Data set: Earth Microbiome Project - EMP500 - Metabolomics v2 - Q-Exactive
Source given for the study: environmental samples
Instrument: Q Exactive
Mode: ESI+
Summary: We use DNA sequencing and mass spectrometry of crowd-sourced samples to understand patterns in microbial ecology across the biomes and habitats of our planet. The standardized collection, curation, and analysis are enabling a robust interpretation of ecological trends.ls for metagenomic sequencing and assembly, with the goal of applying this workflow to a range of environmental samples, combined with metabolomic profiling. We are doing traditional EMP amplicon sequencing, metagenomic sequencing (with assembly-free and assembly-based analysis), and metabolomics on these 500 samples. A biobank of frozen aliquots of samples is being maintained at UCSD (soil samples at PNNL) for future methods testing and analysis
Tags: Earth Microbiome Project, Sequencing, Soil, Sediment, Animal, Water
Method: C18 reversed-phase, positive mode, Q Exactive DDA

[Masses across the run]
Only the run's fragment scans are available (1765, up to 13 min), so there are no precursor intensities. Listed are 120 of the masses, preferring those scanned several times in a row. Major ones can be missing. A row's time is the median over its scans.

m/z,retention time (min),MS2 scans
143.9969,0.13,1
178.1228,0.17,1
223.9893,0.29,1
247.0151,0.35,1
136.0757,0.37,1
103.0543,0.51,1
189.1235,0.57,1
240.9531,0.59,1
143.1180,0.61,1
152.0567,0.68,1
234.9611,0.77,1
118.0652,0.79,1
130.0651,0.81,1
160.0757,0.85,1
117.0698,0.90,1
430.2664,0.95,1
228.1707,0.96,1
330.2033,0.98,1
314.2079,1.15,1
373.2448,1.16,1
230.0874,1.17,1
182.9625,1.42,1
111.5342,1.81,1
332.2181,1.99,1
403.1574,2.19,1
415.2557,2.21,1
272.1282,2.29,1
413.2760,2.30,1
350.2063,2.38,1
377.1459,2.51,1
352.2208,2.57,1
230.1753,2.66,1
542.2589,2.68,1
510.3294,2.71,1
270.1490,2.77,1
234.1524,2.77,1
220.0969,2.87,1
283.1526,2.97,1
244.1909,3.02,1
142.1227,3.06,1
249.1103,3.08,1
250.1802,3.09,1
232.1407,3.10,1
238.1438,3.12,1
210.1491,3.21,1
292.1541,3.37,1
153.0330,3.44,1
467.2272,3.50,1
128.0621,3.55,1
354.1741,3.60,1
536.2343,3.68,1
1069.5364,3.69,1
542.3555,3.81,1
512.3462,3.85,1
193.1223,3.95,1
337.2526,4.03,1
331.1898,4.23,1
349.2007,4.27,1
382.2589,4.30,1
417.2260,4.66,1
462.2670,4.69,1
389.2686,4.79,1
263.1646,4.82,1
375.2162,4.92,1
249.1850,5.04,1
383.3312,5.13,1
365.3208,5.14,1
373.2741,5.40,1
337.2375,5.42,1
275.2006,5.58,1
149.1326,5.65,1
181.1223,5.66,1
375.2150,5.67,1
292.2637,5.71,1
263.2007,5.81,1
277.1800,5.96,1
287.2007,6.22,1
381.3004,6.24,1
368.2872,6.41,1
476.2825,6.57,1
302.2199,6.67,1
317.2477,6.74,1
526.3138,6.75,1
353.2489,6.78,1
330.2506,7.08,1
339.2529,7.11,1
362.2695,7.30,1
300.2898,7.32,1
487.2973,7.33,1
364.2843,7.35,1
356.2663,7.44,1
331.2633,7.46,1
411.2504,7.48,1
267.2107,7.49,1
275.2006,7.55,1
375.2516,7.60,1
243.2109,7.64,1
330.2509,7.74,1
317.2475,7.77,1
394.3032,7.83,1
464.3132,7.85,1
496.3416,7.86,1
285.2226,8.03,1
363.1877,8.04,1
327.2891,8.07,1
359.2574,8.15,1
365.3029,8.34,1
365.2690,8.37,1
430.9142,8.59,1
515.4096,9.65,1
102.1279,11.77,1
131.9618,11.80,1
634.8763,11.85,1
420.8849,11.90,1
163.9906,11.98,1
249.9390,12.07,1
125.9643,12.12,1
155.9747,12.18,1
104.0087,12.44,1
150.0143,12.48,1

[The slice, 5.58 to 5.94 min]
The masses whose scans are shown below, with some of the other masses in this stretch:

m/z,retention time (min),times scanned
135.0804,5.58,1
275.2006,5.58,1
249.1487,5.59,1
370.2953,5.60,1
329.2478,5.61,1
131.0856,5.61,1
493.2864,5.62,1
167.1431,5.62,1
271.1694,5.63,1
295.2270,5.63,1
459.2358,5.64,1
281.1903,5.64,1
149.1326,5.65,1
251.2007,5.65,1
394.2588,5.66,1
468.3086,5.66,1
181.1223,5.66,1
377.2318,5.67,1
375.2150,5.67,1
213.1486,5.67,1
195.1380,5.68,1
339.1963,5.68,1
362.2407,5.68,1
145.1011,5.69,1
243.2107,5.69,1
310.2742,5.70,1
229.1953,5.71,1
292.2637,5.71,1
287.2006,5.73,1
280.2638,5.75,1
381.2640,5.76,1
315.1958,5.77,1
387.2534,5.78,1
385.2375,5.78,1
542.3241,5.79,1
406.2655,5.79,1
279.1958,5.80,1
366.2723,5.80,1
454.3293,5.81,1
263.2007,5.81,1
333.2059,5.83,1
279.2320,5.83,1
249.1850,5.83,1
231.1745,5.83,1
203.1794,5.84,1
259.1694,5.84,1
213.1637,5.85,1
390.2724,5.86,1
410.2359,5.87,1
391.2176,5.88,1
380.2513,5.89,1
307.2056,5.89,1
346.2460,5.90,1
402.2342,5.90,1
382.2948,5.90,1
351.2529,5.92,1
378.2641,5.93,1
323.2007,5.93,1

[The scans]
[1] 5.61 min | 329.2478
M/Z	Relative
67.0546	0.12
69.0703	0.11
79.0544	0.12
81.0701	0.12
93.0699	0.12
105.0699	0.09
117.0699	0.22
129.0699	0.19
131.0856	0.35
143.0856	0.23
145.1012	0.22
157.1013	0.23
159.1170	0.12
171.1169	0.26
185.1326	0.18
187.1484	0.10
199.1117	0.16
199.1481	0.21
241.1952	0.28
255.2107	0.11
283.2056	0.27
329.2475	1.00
Likely the lipid FA 22:5;O (C22H34O3, [M+H-H2O]+).
Peaks:
329.2475: C22H33O2+ (precursor)
283.2056: C20H27O+
255.2107: C19H27+
241.1952: C18H25+
199.1481: C15H19+
199.1117: C14H15O+
187.1484: C14H19+
185.1326: C14H17+
171.1169: C13H15+
159.1170: C12H15+
157.1013: C12H13+
145.1012: C11H13+
143.0856: C11H11+
129.0699: C10H9+
117.0699: C9H9+
105.0699: C8H9+
93.0699: C7H9+
81.0701: C6H9+
79.0544: C6H7+
69.0703: C5H9+
67.0546: C5H7+

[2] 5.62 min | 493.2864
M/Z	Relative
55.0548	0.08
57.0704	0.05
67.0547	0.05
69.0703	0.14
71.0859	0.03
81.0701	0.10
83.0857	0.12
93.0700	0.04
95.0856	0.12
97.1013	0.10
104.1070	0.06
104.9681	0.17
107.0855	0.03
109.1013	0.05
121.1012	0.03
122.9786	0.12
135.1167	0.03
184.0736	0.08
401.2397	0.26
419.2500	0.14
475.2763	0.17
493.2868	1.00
Losses from the precursor: H2O to 475.2763. By mass alone: 135.1167 C10H15+, 121.1012 C9H13+, 109.1013 C8H13+, 107.0855 C8H11+, 104.1070 C5H14NO+, 97.1013 C7H13+, 95.0856 C7H11+, 93.0700 C7H9+, 83.0857 C6H11+, 81.0701 C6H9+, 71.0859 C5H11+, 69.0703 C5H9+, 67.0547 C5H7+, 57.0704 C4H9+. Often a marker: 104.1070 (choline); isomers are possible. Formula: undetermined. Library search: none.

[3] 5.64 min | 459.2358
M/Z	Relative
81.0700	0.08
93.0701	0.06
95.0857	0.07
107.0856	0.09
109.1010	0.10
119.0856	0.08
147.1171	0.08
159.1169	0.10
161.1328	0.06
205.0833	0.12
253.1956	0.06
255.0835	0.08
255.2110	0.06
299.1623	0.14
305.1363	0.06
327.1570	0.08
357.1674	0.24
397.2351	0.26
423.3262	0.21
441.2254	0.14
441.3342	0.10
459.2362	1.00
Ion formula probably C24H36NaO7+.
Peaks:
459.2362: C24H36NaO7+ (precursor)
441.2254: C24H34NaO6+
397.2351: C23H34NaO4+
357.1674: C19H26NaO5+
327.1570: C18H24NaO4+
305.1363: C15H22NaO5+
299.1623: C17H24NaO3+
255.2110: C19H27+
255.0835: C10H16NaO6+
253.1956: C19H25+
205.0833: C10H14NaO3+
161.1328: C12H17+
159.1169: C12H15+
147.1171: C11H15+
119.0856: C9H11+
109.1010: C8H13+
107.0856: C8H11+
95.0857: C7H11+
93.0701: C7H9+
81.0700: C6H9+

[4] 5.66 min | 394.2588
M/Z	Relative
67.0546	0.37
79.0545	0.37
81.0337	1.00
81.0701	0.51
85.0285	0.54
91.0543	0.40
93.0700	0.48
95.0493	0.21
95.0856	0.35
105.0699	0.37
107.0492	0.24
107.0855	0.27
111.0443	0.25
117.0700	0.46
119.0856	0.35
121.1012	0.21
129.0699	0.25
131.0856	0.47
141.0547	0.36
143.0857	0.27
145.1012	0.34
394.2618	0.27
The ion is C22H36NO5+.
Peaks:
394.2618: C22H36NO5+ (precursor)
145.1012: C11H13+
143.0857: C11H11+
141.0547: C7H9O3+
129.0699: C10H9+
121.1012: C9H13+
119.0856: C9H11+
117.0700: C9H9+
111.0443: C6H7O2+
107.0855: C8H11+
107.0492: C7H7O+
105.0699: C8H9+
95.0856: C7H11+
95.0493: C6H7O+
93.0700: C7H9+
91.0543: C7H7+
85.0285: C4H5O2+
81.0701: C6H9+
81.0337: C5H5O+
79.0545: C6H7+
67.0546: C5H7+

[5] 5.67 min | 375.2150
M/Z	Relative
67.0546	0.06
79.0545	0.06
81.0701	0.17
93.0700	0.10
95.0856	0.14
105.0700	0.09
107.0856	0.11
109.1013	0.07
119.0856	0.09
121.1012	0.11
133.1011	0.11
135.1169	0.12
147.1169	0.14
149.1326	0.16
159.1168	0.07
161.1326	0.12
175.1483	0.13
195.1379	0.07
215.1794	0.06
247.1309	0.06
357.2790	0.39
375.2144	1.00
By mass alone: 161.1326 C12H17+, 159.1168 C12H15+, 149.1326 C11H17+, 147.1169 C11H15+, 135.1169 C10H15+, 121.1012 C9H13+, 119.0856 C9H11+, 109.1013 C8H13+, 107.0856 C8H11+, 105.0700 C8H9+, 95.0856 C7H11+, 93.0700 C7H9+, 81.0701 C6H9+, 79.0545 C6H7+, 67.0546 C5H7+. Formula: undetermined. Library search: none.

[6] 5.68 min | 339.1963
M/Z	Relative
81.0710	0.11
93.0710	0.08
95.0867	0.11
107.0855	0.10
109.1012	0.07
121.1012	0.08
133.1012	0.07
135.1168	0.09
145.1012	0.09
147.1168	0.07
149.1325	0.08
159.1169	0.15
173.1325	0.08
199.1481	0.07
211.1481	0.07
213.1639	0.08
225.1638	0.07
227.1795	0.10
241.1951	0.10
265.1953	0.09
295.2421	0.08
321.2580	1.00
Ion formula probably C22H27O3+. This scan alone may not settle the call.

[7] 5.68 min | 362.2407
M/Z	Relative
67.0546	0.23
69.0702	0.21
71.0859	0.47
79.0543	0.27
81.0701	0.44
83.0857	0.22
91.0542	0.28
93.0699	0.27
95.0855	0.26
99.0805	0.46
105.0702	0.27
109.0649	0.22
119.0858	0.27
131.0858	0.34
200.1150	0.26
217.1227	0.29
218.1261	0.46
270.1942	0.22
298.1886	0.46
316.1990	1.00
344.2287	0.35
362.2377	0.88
Ion formula probably C22H33O4+. What was isolated is the M+1 isotope of that ion.

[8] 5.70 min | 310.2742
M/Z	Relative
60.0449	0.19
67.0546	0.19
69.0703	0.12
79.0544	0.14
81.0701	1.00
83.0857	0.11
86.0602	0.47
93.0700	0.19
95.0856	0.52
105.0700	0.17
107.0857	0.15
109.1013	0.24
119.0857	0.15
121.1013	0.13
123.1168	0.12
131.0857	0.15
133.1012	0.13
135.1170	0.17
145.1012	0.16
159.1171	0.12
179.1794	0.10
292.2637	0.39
The ion is C19H36NO2+.
Peaks:
292.2637: C19H34NO+
179.1794: C13H23+
159.1171: C12H15+
145.1012: C11H13+
135.1170: C10H15+
123.1168: C9H15+
121.1013: C9H13+
119.0857: C9H11+
109.1013: C8H13+
107.0857: C8H11+
105.0700: C8H9+
95.0856: C7H11+
93.0700: C7H9+
86.0602: C4H8NO+
83.0857: C6H11+
81.0701: C6H9+
79.0544: C6H7+
69.0703: C5H9+
67.0546: C5H7+
60.0449: C2H6NO+

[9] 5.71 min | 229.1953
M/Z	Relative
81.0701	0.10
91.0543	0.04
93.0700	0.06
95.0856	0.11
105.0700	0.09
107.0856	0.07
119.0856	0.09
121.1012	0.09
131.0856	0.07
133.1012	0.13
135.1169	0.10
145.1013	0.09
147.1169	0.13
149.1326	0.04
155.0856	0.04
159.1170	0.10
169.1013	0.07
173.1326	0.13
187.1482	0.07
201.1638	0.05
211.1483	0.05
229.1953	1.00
Losses from the precursor: C2H4 to 201.1638, C3H6 to 187.1482, C4H8 to 173.1326. By mass alone: 173.1326 C13H17+, 159.1170 C12H15+, 149.1326 C11H17+, 147.1169 C11H15+, 145.1013 C11H13+, 135.1169 C10H15+, 121.1012 C9H13+, 119.0856 C9H11+, 107.0856 C8H11+, 105.0700 C8H9+, 95.0856 C7H11+, 93.0700 C7H9+, 91.0543 C7H7+, 81.0701 C6H9+. Often a marker: 91.0543 (benzyl or tropylium); isomers are possible. Formula: undetermined. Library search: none.

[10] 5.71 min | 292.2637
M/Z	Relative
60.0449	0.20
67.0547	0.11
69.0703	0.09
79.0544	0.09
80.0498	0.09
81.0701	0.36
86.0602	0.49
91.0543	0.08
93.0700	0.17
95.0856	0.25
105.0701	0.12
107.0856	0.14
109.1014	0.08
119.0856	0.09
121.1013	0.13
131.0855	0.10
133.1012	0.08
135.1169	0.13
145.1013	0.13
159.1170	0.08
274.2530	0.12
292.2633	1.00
The ion is C19H34NO+.
Peaks:
292.2633: C19H34NO+ (precursor)
274.2530: C19H32N+
159.1170: C12H15+
145.1013: C11H13+
135.1169: C10H15+
121.1013: C9H13+
119.0856: C9H11+
109.1014: C8H13+
107.0856: C8H11+
105.0701: C8H9+
95.0856: C7H11+
93.0700: C7H9+
91.0543: C7H7+
86.0602: C4H8NO+
81.0701: C6H9+
80.0498: C5H6N+
79.0544: C6H7+
69.0703: C5H9+
67.0547: C5H7+
60.0449: C2H6NO+

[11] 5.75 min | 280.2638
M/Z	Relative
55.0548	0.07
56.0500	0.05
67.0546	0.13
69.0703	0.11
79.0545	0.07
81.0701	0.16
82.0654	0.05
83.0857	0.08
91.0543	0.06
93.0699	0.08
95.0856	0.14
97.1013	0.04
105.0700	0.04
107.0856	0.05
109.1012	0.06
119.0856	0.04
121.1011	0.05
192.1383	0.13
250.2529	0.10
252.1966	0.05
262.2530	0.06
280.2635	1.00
A weak lead: SPB 18:2;O2, C18H35NO2, [M+H-H2O]+.
Peaks:
280.2635: C18H34NO+ (precursor)
262.2530: C18H32N+
250.2529: C17H32N+
121.1011: C9H13+
119.0856: C9H11+
109.1012: C8H13+
107.0856: C8H11+
105.0700: C8H9+
97.1013: C7H13+
95.0856: C7H11+
93.0699: C7H9+
91.0543: C7H7+
83.0857: C6H11+
82.0654: C5H8N+
81.0701: C6H9+
79.0545: C6H7+
69.0703: C5H9+
67.0546: C5H7+
56.0500: C3H6N+
55.0548: C4H7+

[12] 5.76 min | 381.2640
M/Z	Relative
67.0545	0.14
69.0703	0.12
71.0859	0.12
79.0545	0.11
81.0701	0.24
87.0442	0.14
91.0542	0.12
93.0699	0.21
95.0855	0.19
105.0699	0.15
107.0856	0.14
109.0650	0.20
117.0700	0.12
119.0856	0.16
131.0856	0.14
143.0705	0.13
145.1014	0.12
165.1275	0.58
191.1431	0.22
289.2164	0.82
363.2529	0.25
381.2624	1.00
The ion is C22H37O5+.
Peaks:
381.2624: C22H37O5+ (precursor)
363.2529: C22H35O4+
289.2164: C19H29O2+
191.1431: C13H19O+
165.1275: C11H17O+
145.1014: C11H13+
143.0705: C7H11O3+
119.0856: C9H11+
117.0700: C9H9+
109.0650: C7H9O+
107.0856: C8H11+
105.0699: C8H9+
95.0855: C7H11+
93.0699: C7H9+
91.0542: C7H7+
87.0442: C4H7O2+
81.0701: C6H9+
79.0545: C6H7+
71.0859: C5H11+
69.0703: C5H9+
67.0545: C5H7+

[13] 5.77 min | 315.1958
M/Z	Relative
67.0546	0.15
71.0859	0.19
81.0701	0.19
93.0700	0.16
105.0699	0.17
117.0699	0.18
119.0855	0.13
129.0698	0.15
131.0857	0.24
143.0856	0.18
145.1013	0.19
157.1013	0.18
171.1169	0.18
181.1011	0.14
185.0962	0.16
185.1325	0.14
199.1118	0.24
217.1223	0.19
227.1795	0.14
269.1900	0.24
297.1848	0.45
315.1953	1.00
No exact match. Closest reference: prostaglandin J2, CCCCCC(O)C=CC1=C(C=CCCCCC(=O)O)CCC1=O ([M+H-H2O]+ 317.2111), shifted by -2.0157 (-H2). (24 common, 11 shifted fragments) That gives C20H27O3+. Treat the relationship as a lead only.
Peaks:
315.1953: C20H27O3+ (precursor)
297.1848: C20H25O2+
269.1900: C19H25O+
199.1118: C14H15O+
185.0962: C13H13O+
181.1011: C14H13+
171.1169: C13H15+
157.1013: C12H13+
145.1013: C11H13+
143.0856: C11H11+
129.0698: C10H9+
119.0855: C9H11+
117.0699: C9H9+
105.0699: C8H9+
93.0700: C7H9+
81.0701: C6H9+
67.0546: C5H7+

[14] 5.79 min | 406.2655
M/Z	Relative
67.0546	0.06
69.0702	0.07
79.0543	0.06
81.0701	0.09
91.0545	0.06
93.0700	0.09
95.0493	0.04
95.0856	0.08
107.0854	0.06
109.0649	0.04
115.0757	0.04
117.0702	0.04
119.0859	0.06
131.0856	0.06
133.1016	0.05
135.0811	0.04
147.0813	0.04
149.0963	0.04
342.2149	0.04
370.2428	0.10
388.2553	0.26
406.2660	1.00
Losses from the precursor: H2O to 388.2553. By mass alone: 149.0963 C10H13O+, 119.0859 C9H11+, 117.0702 C9H9+, 115.0757 C6H11O2+, 109.0649 C7H9O+, 107.0854 C8H11+, 95.0856 C7H11+, 95.0493 C6H7O+, 93.0700 C7H9+, 91.0545 C7H7+, 81.0701 C6H9+, 79.0543 C6H7+, 69.0702 C5H9+, 67.0546 C5H7+. Often a marker: 91.0545 (benzyl or tropylium); isomers are possible. Formula: undetermined. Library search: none.

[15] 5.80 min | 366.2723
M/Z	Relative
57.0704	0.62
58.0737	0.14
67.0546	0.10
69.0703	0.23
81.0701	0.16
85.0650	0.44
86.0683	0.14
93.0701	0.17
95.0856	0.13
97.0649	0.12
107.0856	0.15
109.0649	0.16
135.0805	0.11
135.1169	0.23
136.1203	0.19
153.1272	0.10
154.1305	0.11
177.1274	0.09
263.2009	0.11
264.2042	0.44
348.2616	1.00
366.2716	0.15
Ion formula probably C22H37O4+. What was isolated is the M+1 isotope of that ion.

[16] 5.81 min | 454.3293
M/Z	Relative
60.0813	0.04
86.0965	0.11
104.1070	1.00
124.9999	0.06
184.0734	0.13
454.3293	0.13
Likely the lipid LPC O-14:0 (C22H48NO6P, [M+H]+).
Peaks:
454.3293: C22H49NO6P+ (precursor)
184.0734: C5H15NO4P+
124.9999: C2H6O4P+
104.1070: C5H14NO+
86.0965: C5H12N+
60.0813: C3H10N+

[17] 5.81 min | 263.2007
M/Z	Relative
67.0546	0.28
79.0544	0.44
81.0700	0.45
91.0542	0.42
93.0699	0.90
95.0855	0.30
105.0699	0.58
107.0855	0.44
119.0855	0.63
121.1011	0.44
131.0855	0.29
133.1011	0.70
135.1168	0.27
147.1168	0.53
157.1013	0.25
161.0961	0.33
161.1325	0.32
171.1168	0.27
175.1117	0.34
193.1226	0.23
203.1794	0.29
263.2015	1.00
Likely the lipid FA 17:3;O (C17H28O3, [M+H-H2O]+).
Peaks:
263.2015: C17H27O2+ (precursor)
203.1794: C15H23+
193.1226: C12H17O2+
175.1117: C12H15O+
161.1325: C12H17+
161.0961: C11H13O+
147.1168: C11H15+
135.1168: C10H15+
121.1011: C9H13+
119.0855: C9H11+
107.0855: C8H11+
105.0699: C8H9+
95.0855: C7H11+
93.0699: C7H9+
91.0542: C7H7+
81.0700: C6H9+
79.0544: C6H7+
67.0546: C5H7+

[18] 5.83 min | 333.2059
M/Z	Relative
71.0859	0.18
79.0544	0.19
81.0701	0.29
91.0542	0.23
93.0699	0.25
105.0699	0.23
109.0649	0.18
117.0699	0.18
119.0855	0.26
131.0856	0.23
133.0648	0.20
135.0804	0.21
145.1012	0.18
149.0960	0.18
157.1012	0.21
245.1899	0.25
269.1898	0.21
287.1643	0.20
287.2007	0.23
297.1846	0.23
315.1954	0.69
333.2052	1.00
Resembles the [M+H-H2O]+ spectrum of Prostaglandin A1 (CCCCCC(O)C=CC1C=CC(=O)C1CCCCCCC(=O)O, m/z 319.2268); the precursor differs by +O -H2. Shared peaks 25, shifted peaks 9. That gives C20H29O4+. Treat the relationship as a lead only.
Peaks:
333.2052: C20H29O4+ (precursor)
315.1954: C20H27O3+
297.1846: C20H25O2+
287.2007: C19H27O2+
269.1898: C19H25O+
157.1012: C12H13+
145.1012: C11H13+
135.0804: C9H11O+
133.0648: C9H9O+
119.0855: C9H11+
117.0699: C9H9+
109.0649: C7H9O+
105.0699: C8H9+
93.0699: C7H9+
91.0542: C7H7+
81.0701: C6H9+
79.0544: C6H7+

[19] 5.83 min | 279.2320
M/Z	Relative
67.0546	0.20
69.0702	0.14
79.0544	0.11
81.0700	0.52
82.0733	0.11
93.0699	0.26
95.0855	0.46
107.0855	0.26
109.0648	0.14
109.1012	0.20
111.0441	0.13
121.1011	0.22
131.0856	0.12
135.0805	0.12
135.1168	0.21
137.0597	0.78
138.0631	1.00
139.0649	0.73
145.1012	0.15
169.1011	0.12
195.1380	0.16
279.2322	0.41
The ion is C18H31O2+.
Peaks:
279.2322: C18H31O2+ (precursor)
195.1380: C12H19O2+
145.1012: C11H13+
137.0597: C8H9O2+
135.1168: C10H15+
135.0805: C9H11O+
121.1011: C9H13+
111.0441: C6H7O2+
109.1012: C8H13+
109.0648: C7H9O+
107.0855: C8H11+
95.0855: C7H11+
93.0699: C7H9+
81.0700: C6H9+
79.0544: C6H7+
69.0702: C5H9+
67.0546: C5H7+

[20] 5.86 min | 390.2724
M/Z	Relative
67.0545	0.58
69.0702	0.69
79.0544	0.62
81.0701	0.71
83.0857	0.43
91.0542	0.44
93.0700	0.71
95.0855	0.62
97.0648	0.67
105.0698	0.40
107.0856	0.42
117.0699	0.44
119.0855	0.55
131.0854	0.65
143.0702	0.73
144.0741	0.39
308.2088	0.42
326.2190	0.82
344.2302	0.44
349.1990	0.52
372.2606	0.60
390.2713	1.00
Ion formula probably C24H37O4+. What was isolated is the M+1 isotope of that ion.

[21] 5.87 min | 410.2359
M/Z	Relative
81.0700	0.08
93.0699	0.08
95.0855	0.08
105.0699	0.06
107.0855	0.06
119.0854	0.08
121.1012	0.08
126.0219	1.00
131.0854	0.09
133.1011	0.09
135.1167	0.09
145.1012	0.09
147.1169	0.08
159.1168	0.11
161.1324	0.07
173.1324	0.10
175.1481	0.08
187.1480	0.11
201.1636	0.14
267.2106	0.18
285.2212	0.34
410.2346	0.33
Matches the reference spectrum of FA 20:5 amide of taurine: C22H35NO4S, ion [M+H]+. The chain is known only by its carbons and double bonds.
Peaks:
410.2346: C22H36NO4S+ (precursor)
285.2212: C20H29O+
267.2106: C20H27+
201.1636: C15H21+
187.1480: C14H19+
175.1481: C13H19+
173.1324: C13H17+
161.1324: C12H17+
159.1168: C12H15+
147.1169: C11H15+
145.1012: C11H13+
135.1167: C10H15+
126.0219: C2H8NO3S+
121.1012: C9H13+
119.0854: C9H11+
107.0855: C8H11+
105.0699: C8H9+
95.0855: C7H11+
93.0699: C7H9+
81.0700: C6H9+

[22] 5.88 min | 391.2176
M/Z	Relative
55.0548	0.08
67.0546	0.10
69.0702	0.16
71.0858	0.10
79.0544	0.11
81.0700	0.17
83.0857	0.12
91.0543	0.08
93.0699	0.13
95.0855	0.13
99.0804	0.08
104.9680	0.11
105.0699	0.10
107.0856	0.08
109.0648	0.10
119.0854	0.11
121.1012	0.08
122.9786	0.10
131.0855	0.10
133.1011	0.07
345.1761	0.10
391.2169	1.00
Losses from the precursor: C2H6O to 345.1761. By mass alone: 121.1012 C9H13+, 119.0854 C9H11+, 109.0648 C7H9O+, 107.0856 C8H11+, 105.0699 C8H9+, 99.0804 C6H11O+, 95.0855 C7H11+, 93.0699 C7H9+, 91.0543 C7H7+, 83.0857 C6H11+, 81.0700 C6H9+, 79.0544 C6H7+, 71.0858 C5H11+, 69.0702 C5H9+, 67.0546 C5H7+, 55.0548 C4H7+. Often a marker: 91.0543 (benzyl or tropylium); isomers are possible. Formula: undetermined. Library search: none.

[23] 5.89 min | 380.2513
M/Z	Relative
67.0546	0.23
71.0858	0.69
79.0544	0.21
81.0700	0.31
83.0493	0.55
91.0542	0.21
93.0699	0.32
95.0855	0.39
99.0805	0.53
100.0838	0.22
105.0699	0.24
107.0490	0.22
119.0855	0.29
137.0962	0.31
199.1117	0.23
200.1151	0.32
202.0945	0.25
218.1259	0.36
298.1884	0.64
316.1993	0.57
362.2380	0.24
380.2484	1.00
By mass alone: 137.0962 C9H13O+, 119.0855 C9H11+, 107.0490 C7H7O+, 105.0699 C8H9+, 99.0805 C6H11O+, 95.0855 C7H11+, 93.0699 C7H9+, 91.0542 C7H7+, 83.0493 C5H7O+, 81.0700 C6H9+, 79.0544 C6H7+, 71.0858 C5H11+, 67.0546 C5H7+. Often a marker: 91.0542 (benzyl or tropylium); isomers are possible. Formula: undetermined. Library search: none.

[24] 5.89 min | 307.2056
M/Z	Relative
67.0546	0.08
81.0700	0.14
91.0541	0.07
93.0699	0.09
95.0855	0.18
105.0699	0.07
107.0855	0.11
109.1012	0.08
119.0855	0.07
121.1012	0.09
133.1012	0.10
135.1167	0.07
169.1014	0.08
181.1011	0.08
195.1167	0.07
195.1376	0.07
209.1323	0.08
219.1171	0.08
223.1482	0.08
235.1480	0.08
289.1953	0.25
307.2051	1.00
The ion is C22H27O+.
Peaks:
307.2051: C22H27O+ (precursor)
289.1953: C22H25+
235.1480: C18H19+
223.1482: C17H19+
219.1171: C17H15+
209.1323: C16H17+
195.1167: C15H15+
181.1011: C14H13+
169.1014: C13H13+
135.1167: C10H15+
121.1012: C9H13+
119.0855: C9H11+
109.1012: C8H13+
107.0855: C8H11+
105.0699: C8H9+
95.0855: C7H11+
93.0699: C7H9+
91.0541: C7H7+
81.0700: C6H9+
67.0546: C5H7+

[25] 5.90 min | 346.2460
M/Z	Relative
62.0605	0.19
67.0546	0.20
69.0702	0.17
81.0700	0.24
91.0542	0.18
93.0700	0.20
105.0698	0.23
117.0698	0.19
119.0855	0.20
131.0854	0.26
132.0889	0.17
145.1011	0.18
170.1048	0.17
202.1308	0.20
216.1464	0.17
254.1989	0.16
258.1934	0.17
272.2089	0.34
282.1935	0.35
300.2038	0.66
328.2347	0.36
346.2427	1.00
The ion is C22H33O3+. What was isolated is the M+1 isotope of that ion.

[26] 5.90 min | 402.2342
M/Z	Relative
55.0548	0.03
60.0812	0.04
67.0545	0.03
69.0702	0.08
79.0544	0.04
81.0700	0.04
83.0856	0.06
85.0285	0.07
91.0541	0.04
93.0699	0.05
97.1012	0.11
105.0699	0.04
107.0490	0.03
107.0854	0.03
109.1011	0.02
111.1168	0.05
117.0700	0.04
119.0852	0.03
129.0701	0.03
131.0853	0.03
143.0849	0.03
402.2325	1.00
Formula candidates: C16H36NO10+, score 0.59. Assuming C16H36NO10+: assigned product ions: 143.0849 C11H11+, 129.0701 C10H9+, 119.0852 C9H11+, 117.0700 C9H9+, 111.1168 C8H15+, 109.1011 C8H13+, 107.0854 C8H11+, 107.0490 C7H7O+, 105.0699 C8H9+, 97.1012 C7H13+, 93.0699 C7H9+, 91.0541 C7H7+, 85.0285 C4H5O2+, 83.0856 C6H11+, 81.0700 C6H9+, 79.0544 C6H7+, 69.0702 C5H9+, 67.0545 C5H7+, 55.0548 C4H7+. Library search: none.

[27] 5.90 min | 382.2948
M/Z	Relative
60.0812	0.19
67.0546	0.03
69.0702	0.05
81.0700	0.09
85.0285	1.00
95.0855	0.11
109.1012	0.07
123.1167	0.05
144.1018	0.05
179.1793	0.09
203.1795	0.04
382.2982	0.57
Lipid: CAR 15:2 (C22H39NO4, [M+H]+). Double-bond position and branching are not determined.
Peaks:
382.2982: C22H40NO4+ (precursor)
179.1793: C13H23+
144.1018: C7H14NO2+
123.1167: C9H15+
109.1012: C8H13+
95.0855: C7H11+
85.0285: C4H5O2+
81.0700: C6H9+
69.0702: C5H9+
60.0812: C3H10N+

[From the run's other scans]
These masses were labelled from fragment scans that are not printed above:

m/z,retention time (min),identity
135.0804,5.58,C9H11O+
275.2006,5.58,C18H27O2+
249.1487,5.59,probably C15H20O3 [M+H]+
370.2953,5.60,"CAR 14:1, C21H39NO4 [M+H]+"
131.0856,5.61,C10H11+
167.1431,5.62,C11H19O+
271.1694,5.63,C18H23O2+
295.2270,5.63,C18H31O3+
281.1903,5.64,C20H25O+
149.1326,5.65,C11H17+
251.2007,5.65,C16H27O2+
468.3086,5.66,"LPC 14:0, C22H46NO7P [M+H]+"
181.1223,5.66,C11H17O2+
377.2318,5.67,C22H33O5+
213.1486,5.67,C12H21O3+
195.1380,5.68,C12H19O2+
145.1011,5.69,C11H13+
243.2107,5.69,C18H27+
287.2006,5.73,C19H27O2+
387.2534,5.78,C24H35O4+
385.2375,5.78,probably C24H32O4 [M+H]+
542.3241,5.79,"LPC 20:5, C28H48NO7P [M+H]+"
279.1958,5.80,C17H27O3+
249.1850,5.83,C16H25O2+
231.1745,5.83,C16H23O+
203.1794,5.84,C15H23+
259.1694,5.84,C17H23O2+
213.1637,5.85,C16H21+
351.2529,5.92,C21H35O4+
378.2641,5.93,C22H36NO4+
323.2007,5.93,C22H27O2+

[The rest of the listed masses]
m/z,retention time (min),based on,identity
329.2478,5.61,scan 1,"likely FA 22:5;O, C22H34O3 [M+H-H2O]+"
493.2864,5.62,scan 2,not assigned
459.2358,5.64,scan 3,tentatively C24H36NaO7+
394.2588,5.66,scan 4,C22H36NO5+
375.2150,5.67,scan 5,not assigned
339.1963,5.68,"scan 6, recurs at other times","tentatively C22H27O3+ (perhaps background, or a peak's tail)"
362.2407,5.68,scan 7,perhaps an isotope peak of C22H33O4+
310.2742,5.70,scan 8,C19H36NO2+
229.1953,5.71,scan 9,not assigned
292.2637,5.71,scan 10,C19H34NO+
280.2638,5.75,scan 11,"tentatively SPB 18:2;O2, C18H35NO2 [M+H-H2O]+"
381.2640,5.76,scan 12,C22H37O5+
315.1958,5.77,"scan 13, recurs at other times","C20H27O3+ (perhaps background, or a peak's tail)"
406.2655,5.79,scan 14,not assigned
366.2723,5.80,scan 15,perhaps an isotope peak of C22H37O4+
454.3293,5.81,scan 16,"likely LPC O-14:0, C22H48NO6P [M+H]+"
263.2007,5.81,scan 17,"likely FA 17:3;O, C17H28O3 [M+H-H2O]+"
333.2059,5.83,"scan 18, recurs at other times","C20H29O4+ (perhaps background, or a peak's tail)"
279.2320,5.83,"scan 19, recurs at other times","C18H31O2+ (perhaps background, or a peak's tail)"
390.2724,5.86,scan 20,perhaps an isotope peak of C24H37O4+
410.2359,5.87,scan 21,"putatively FA 20:5 amide of taurine, C22H35NO4S [M+H]+"
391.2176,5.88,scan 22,not assigned
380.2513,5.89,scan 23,not assigned
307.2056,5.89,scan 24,C22H27O+
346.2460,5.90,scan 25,perhaps an isotope peak of C22H33O3+
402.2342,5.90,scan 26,not assigned
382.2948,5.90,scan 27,"CAR 15:2, C22H39NO4 [M+H]+"